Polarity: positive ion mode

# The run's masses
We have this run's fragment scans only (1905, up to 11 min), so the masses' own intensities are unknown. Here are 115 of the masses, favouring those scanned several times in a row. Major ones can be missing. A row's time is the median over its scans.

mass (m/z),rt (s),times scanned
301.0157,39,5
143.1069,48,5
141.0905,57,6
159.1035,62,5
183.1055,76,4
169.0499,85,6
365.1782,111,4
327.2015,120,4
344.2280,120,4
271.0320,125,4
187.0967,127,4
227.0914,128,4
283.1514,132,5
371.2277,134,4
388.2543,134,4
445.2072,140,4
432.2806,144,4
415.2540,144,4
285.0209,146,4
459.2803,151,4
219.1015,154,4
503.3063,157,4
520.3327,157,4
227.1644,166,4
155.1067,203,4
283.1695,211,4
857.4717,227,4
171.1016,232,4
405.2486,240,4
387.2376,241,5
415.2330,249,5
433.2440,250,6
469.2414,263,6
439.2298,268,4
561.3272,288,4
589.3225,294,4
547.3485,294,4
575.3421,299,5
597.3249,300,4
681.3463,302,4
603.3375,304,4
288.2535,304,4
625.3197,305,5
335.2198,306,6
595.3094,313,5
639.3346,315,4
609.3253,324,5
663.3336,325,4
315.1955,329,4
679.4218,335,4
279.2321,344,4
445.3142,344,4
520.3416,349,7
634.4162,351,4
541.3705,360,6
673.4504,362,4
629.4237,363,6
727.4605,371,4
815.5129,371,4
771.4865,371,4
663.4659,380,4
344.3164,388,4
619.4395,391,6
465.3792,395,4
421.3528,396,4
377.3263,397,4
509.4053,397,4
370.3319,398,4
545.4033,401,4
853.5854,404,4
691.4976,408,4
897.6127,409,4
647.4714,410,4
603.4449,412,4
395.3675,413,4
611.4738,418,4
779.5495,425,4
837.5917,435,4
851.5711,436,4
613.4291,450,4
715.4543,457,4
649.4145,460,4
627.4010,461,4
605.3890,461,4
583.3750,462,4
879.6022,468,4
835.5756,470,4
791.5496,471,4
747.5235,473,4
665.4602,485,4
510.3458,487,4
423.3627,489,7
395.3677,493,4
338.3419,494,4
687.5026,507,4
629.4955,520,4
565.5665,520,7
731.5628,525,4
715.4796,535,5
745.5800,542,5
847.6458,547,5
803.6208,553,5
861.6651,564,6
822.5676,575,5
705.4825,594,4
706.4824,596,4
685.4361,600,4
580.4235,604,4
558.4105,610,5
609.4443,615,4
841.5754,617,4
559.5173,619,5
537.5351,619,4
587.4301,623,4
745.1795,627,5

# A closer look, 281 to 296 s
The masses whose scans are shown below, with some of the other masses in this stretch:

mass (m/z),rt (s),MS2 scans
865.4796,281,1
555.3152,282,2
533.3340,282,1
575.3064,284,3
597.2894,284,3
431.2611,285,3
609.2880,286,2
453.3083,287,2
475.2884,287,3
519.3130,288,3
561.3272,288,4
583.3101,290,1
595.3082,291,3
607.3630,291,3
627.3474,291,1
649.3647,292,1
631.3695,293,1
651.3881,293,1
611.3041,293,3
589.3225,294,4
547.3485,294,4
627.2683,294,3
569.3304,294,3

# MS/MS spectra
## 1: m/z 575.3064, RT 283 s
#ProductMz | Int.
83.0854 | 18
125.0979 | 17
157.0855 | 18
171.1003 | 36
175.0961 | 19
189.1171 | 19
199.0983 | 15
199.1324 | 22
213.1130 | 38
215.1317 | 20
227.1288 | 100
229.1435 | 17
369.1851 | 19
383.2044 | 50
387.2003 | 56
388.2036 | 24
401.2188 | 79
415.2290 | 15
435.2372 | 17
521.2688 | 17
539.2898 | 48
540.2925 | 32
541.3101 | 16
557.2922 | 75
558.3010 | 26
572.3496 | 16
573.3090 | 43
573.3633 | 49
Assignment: Best ion formula, uncertain: C28H47O12+. This scan alone may not settle the call.

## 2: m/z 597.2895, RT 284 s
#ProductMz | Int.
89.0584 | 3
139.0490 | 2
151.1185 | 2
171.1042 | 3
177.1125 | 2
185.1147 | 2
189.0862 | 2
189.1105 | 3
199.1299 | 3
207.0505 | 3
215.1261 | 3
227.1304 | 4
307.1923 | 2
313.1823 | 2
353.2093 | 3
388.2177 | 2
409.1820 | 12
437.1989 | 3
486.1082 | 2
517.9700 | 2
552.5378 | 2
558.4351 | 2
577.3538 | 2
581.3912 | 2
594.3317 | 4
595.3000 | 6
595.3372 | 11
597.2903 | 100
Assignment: Best ion formula, uncertain: C28H46NaO12+. This scan alone may not settle the call.

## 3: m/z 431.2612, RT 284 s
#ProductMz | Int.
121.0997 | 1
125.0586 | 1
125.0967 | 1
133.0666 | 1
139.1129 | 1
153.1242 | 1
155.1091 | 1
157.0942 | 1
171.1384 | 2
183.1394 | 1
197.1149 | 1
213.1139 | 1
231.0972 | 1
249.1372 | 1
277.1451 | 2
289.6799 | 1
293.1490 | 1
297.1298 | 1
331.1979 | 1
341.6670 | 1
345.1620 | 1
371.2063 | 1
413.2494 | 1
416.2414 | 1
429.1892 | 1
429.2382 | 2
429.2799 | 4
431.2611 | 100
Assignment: Best ion formula, uncertain: C20H40NaO8+. Another ion of the same compound would help confirm this.

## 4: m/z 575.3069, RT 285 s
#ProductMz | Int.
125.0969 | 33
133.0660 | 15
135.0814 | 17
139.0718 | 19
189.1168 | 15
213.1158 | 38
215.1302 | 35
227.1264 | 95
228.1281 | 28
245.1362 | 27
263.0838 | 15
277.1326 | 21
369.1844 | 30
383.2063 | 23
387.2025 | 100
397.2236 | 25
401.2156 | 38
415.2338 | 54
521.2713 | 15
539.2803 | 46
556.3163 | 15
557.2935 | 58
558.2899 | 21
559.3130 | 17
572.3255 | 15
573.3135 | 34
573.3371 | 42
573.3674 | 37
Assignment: Best ion formula, uncertain: C28H47O12+. This scan alone may not settle the call.

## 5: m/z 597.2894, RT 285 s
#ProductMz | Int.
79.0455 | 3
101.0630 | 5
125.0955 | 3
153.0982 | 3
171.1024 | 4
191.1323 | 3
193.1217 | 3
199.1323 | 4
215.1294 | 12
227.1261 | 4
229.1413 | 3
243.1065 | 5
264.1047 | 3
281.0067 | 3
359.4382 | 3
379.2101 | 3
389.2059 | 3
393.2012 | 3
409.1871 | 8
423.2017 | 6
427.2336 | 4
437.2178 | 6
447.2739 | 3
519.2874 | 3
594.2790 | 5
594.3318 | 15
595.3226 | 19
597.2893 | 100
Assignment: Best ion formula, uncertain: C28H46NaO12+. This scan alone may not settle the call.

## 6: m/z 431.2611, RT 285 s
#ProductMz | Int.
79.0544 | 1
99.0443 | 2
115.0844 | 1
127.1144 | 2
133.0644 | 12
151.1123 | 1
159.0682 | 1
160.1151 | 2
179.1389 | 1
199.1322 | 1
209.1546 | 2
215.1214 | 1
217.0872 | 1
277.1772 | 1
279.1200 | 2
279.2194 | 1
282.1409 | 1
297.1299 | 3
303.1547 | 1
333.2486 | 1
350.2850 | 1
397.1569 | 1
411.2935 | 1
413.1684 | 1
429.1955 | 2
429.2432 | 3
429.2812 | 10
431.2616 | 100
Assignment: Ion formula C20H40NaO8+; adduct and structure open. Another ion of the same compound would help confirm this.

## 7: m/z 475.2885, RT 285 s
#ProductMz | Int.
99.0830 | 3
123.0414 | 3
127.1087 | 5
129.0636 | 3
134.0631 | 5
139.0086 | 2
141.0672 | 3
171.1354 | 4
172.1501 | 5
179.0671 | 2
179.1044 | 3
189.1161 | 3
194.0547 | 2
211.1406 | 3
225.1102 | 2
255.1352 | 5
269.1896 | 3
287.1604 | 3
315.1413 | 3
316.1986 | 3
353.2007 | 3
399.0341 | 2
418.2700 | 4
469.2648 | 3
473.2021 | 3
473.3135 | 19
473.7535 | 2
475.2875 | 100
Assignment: Best ion formula, uncertain: C22H44NaO9+. Another ion of the same compound would help confirm this.

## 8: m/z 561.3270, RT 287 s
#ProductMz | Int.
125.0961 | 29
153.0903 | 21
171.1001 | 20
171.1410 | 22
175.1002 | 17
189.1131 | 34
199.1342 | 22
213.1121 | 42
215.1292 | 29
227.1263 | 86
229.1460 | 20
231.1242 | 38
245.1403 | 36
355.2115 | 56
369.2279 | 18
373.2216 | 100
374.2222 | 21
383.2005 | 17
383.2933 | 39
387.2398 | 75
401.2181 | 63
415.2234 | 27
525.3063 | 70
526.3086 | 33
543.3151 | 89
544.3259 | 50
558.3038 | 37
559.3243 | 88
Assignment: Best ion formula, uncertain: C28H49O11+.

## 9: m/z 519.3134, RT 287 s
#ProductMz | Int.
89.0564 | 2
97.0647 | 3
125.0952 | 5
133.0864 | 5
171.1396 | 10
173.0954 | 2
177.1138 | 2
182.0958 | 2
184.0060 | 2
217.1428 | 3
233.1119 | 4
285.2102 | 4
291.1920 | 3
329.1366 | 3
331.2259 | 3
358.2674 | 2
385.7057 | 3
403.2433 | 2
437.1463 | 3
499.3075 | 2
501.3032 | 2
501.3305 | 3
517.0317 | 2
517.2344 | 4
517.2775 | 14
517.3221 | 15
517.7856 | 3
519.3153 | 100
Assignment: Best ion formula, uncertain: C24H48NaO10+. Another ion of the same compound would help confirm this.

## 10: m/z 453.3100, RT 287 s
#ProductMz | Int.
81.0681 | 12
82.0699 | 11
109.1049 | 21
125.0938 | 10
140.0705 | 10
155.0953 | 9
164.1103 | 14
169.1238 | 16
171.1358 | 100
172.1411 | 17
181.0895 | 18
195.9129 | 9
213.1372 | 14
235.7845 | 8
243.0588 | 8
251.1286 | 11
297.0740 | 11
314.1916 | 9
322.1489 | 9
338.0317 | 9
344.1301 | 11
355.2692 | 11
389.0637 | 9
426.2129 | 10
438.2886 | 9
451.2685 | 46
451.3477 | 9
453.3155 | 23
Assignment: Small ions: 140.0705 C7H10NO2+. Formula: undetermined. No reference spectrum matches.

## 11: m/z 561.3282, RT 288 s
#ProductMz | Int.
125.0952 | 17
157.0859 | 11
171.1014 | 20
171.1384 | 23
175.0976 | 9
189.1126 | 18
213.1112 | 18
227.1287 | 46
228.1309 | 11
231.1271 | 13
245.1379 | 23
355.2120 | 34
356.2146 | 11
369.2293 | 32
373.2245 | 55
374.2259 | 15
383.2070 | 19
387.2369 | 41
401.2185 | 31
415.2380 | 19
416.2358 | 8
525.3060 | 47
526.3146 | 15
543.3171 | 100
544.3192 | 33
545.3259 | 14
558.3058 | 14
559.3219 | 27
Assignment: Best ion formula, uncertain: C28H49O11+.
Peaks: 125.0952 C8H13O+ | 157.0859 C8H13O3+ | 171.1014 C9H15O3+ | 171.1384 C10H19O2+ | 189.1126 C9H17O4+ | 213.1112 C11H17O4+ | 245.1379 C12H21O5+ | 355.2120 C19H31O6+ | 383.2070 C20H31O7+ | 387.2369 C20H35O7+ | 525.3060 C28H45O9+ (loss of 2 H2O) | 526.3146 C28H46O9+• | 543.3171 C28H47O10+ (loss of H2O)

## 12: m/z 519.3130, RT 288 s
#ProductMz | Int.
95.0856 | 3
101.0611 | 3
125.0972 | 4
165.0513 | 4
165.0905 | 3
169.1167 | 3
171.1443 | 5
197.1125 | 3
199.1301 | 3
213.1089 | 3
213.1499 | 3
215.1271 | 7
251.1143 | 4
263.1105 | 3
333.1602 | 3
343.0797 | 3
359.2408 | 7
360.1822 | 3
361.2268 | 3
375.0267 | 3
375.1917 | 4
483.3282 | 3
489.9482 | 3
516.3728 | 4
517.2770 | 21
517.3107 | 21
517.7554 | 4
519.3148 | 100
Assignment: Best ion formula, uncertain: C24H48NaO10+. Another ion of the same compound would help confirm this.

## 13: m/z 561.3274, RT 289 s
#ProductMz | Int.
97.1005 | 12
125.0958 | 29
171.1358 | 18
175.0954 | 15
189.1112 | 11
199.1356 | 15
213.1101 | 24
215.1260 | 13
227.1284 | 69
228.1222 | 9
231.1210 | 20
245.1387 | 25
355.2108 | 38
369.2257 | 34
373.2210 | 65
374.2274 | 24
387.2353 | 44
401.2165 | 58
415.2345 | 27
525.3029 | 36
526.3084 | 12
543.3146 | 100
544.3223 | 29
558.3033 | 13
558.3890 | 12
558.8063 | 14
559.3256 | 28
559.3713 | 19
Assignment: Best ion formula, uncertain: C28H49O11+.
Peaks: 97.1005 C7H13+ | 125.0958 C8H13O+ | 175.0954 C8H15O4+ | 189.1112 C9H17O4+ | 227.1284 C12H19O4+ | 245.1387 C12H21O5+ | 355.2108 C19H31O6+ | 369.2257 C20H33O6+ | 373.2210 C19H33O7+ | 387.2353 C20H35O7+ | 401.2165 C20H33O8+ | 525.3029 C28H45O9+ (loss of 2 H2O) | 543.3146 C28H47O10+ (loss of H2O) | 544.3223 C28H48O10+•

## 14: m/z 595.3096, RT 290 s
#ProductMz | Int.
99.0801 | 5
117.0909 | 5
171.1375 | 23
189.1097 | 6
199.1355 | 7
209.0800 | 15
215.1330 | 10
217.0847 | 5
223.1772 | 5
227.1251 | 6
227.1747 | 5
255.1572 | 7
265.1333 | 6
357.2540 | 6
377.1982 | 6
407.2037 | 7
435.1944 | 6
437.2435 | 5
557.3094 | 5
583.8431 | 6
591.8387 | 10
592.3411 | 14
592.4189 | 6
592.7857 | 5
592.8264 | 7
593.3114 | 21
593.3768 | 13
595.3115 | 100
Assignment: Small ions: 171.1375 C10H19O2+, 117.0909 C6H13O2+, 99.0801 C6H11O+. Formula: undetermined. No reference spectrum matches.

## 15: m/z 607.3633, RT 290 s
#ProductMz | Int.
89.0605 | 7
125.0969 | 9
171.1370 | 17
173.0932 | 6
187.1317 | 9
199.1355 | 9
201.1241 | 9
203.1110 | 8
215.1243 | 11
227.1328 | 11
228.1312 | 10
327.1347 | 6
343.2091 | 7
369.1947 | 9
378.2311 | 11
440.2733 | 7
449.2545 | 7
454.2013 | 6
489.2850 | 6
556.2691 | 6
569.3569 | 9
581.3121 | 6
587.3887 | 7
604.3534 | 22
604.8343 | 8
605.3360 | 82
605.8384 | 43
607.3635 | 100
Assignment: Best ion formula, uncertain: C28H56NaO12+. Another ion of the same compound would help confirm this.

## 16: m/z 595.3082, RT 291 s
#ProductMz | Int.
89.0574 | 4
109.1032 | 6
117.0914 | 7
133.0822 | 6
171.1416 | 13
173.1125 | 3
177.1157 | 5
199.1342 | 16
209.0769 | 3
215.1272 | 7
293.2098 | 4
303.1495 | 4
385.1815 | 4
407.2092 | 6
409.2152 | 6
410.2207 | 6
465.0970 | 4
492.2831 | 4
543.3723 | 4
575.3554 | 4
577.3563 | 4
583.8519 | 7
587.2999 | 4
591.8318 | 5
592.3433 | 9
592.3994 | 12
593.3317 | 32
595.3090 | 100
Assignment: Best ion formula, uncertain: C29H48NaO11+. Another ion of the same compound would help confirm this.

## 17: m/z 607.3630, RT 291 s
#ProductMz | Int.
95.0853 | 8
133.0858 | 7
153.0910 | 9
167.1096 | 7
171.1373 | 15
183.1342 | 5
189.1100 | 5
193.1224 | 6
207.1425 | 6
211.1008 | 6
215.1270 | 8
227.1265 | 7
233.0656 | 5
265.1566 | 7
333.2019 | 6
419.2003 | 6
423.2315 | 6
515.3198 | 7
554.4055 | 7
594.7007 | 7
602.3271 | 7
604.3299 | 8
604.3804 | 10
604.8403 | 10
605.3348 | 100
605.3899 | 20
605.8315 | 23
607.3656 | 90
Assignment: Best ion formula, uncertain: C28H56NaO12+. Another ion of the same compound would help confirm this. Some main peaks are unassigned, so the spectrum may be mixed.

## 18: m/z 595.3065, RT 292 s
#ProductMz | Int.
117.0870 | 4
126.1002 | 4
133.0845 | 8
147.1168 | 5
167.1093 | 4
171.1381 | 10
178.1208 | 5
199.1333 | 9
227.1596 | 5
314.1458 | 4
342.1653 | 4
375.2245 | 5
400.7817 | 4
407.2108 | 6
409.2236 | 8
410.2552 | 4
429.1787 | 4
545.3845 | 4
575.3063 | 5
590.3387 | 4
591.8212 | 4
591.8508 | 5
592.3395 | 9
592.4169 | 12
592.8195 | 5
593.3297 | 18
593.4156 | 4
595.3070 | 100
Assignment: Small ions: 171.1381 C10H19O2+, 147.1168 C11H15+. Formula: undetermined. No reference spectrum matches.

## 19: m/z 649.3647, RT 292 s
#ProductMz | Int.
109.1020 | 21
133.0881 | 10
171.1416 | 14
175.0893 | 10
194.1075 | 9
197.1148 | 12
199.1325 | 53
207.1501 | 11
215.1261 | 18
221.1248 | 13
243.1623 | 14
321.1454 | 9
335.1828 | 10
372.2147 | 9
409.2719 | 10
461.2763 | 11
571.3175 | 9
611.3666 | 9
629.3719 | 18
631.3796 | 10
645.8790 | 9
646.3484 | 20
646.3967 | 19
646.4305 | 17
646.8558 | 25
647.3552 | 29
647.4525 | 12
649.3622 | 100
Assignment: Neutral losses: C6H6 to 571.3175. Formula: undetermined. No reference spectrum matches.

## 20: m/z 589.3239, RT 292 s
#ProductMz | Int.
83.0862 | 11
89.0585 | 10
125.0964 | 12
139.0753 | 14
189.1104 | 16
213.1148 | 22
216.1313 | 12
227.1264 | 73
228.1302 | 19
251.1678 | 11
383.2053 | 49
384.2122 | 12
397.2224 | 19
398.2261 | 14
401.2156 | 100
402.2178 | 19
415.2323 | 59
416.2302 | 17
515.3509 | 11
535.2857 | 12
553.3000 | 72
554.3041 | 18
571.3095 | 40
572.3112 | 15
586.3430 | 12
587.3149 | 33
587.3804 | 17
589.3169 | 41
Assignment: Best ion formula, uncertain: C29H49O12+.
Peaks: 83.0862 C6H11+ | 125.0964 C8H13O+ | 139.0753 C8H11O2+ | 227.1264 C12H19O4+ | 383.2053 C20H31O7+ | 384.2122 C20H32O7+• | 397.2224 C21H33O7+ | 401.2156 C20H33O8+ | 415.2323 C21H35O8+ | 553.3000 C29H45O10+ (loss of 2 H2O) | 571.3095 C29H47O11+ (loss of H2O) | 589.3169 C29H49O12+ precursor

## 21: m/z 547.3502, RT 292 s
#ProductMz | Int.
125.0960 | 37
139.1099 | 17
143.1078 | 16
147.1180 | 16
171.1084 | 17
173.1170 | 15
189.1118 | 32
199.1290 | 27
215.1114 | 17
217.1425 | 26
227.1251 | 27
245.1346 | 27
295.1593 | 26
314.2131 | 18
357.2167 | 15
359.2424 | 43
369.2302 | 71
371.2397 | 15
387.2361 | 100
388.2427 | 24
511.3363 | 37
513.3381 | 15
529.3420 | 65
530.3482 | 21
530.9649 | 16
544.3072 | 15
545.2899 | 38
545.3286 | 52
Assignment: Best ion formula, uncertain: C28H51O10+. This scan alone may not settle the call.

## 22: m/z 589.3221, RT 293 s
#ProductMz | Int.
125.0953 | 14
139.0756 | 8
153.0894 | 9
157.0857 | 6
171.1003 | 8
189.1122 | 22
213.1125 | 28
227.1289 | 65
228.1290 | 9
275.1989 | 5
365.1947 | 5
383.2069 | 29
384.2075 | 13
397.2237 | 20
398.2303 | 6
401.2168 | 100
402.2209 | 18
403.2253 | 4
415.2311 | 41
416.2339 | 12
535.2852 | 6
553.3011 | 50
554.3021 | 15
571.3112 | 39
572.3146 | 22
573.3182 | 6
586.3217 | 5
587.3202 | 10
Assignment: Best ion formula, uncertain: C29H49O12+.
Peaks: 125.0953 C8H13O+ | 139.0756 C8H11O2+ | 157.0857 C8H13O3+ | 171.1003 C9H15O3+ | 189.1122 C9H17O4+ | 213.1125 C11H17O4+ | 275.1989 C18H27O2+ | 365.1947 C20H29O6+ | 383.2069 C20H31O7+ | 401.2168 C20H33O8+ | 415.2311 C21H35O8+ | 553.3011 C29H45O10+ (loss of 2 H2O) | 571.3112 C29H47O11+ (loss of H2O)

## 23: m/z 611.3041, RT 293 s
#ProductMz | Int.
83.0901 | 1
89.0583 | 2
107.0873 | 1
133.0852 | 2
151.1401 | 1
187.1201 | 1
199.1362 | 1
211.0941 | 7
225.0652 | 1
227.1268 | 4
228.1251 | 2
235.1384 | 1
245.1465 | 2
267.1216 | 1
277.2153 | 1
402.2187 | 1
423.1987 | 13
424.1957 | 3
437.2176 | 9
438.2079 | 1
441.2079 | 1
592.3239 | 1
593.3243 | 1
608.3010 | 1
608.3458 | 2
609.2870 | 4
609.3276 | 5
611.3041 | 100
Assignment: Best ion formula, uncertain: C29H48NaO12+.
Peaks: 133.0852 C6H13O3+ | 211.0941 C9H16NaO4+ | 227.1268 C12H19O4+ | 267.1216 C14H19O5+ | 277.2153 C18H29O2+ | 437.2176 C23H33O8+ | 441.2079 C20H34NaO9+ | 611.3041 C29H48NaO12+ precursor

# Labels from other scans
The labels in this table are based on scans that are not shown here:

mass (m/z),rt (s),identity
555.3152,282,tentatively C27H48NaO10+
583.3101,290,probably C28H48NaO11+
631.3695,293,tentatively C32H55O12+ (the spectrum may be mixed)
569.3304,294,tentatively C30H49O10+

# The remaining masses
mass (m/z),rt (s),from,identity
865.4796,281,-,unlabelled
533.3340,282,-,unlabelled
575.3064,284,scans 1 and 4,tentatively C28H47O12+
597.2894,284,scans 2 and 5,tentatively C28H46NaO12+
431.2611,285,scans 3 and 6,tentatively C20H40NaO8+
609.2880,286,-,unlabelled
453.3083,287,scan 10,unlabelled
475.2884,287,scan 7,tentatively C22H44NaO9+
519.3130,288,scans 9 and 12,tentatively C24H48NaO10+
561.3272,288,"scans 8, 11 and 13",tentatively C28H49O11+
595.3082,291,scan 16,tentatively C29H48NaO11+
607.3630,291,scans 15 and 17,tentatively C28H56NaO12+
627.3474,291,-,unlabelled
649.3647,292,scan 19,unlabelled
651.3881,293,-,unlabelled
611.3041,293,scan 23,tentatively C29H48NaO12+
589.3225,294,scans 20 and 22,tentatively C29H49O12+
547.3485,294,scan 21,tentatively C28H51O10+
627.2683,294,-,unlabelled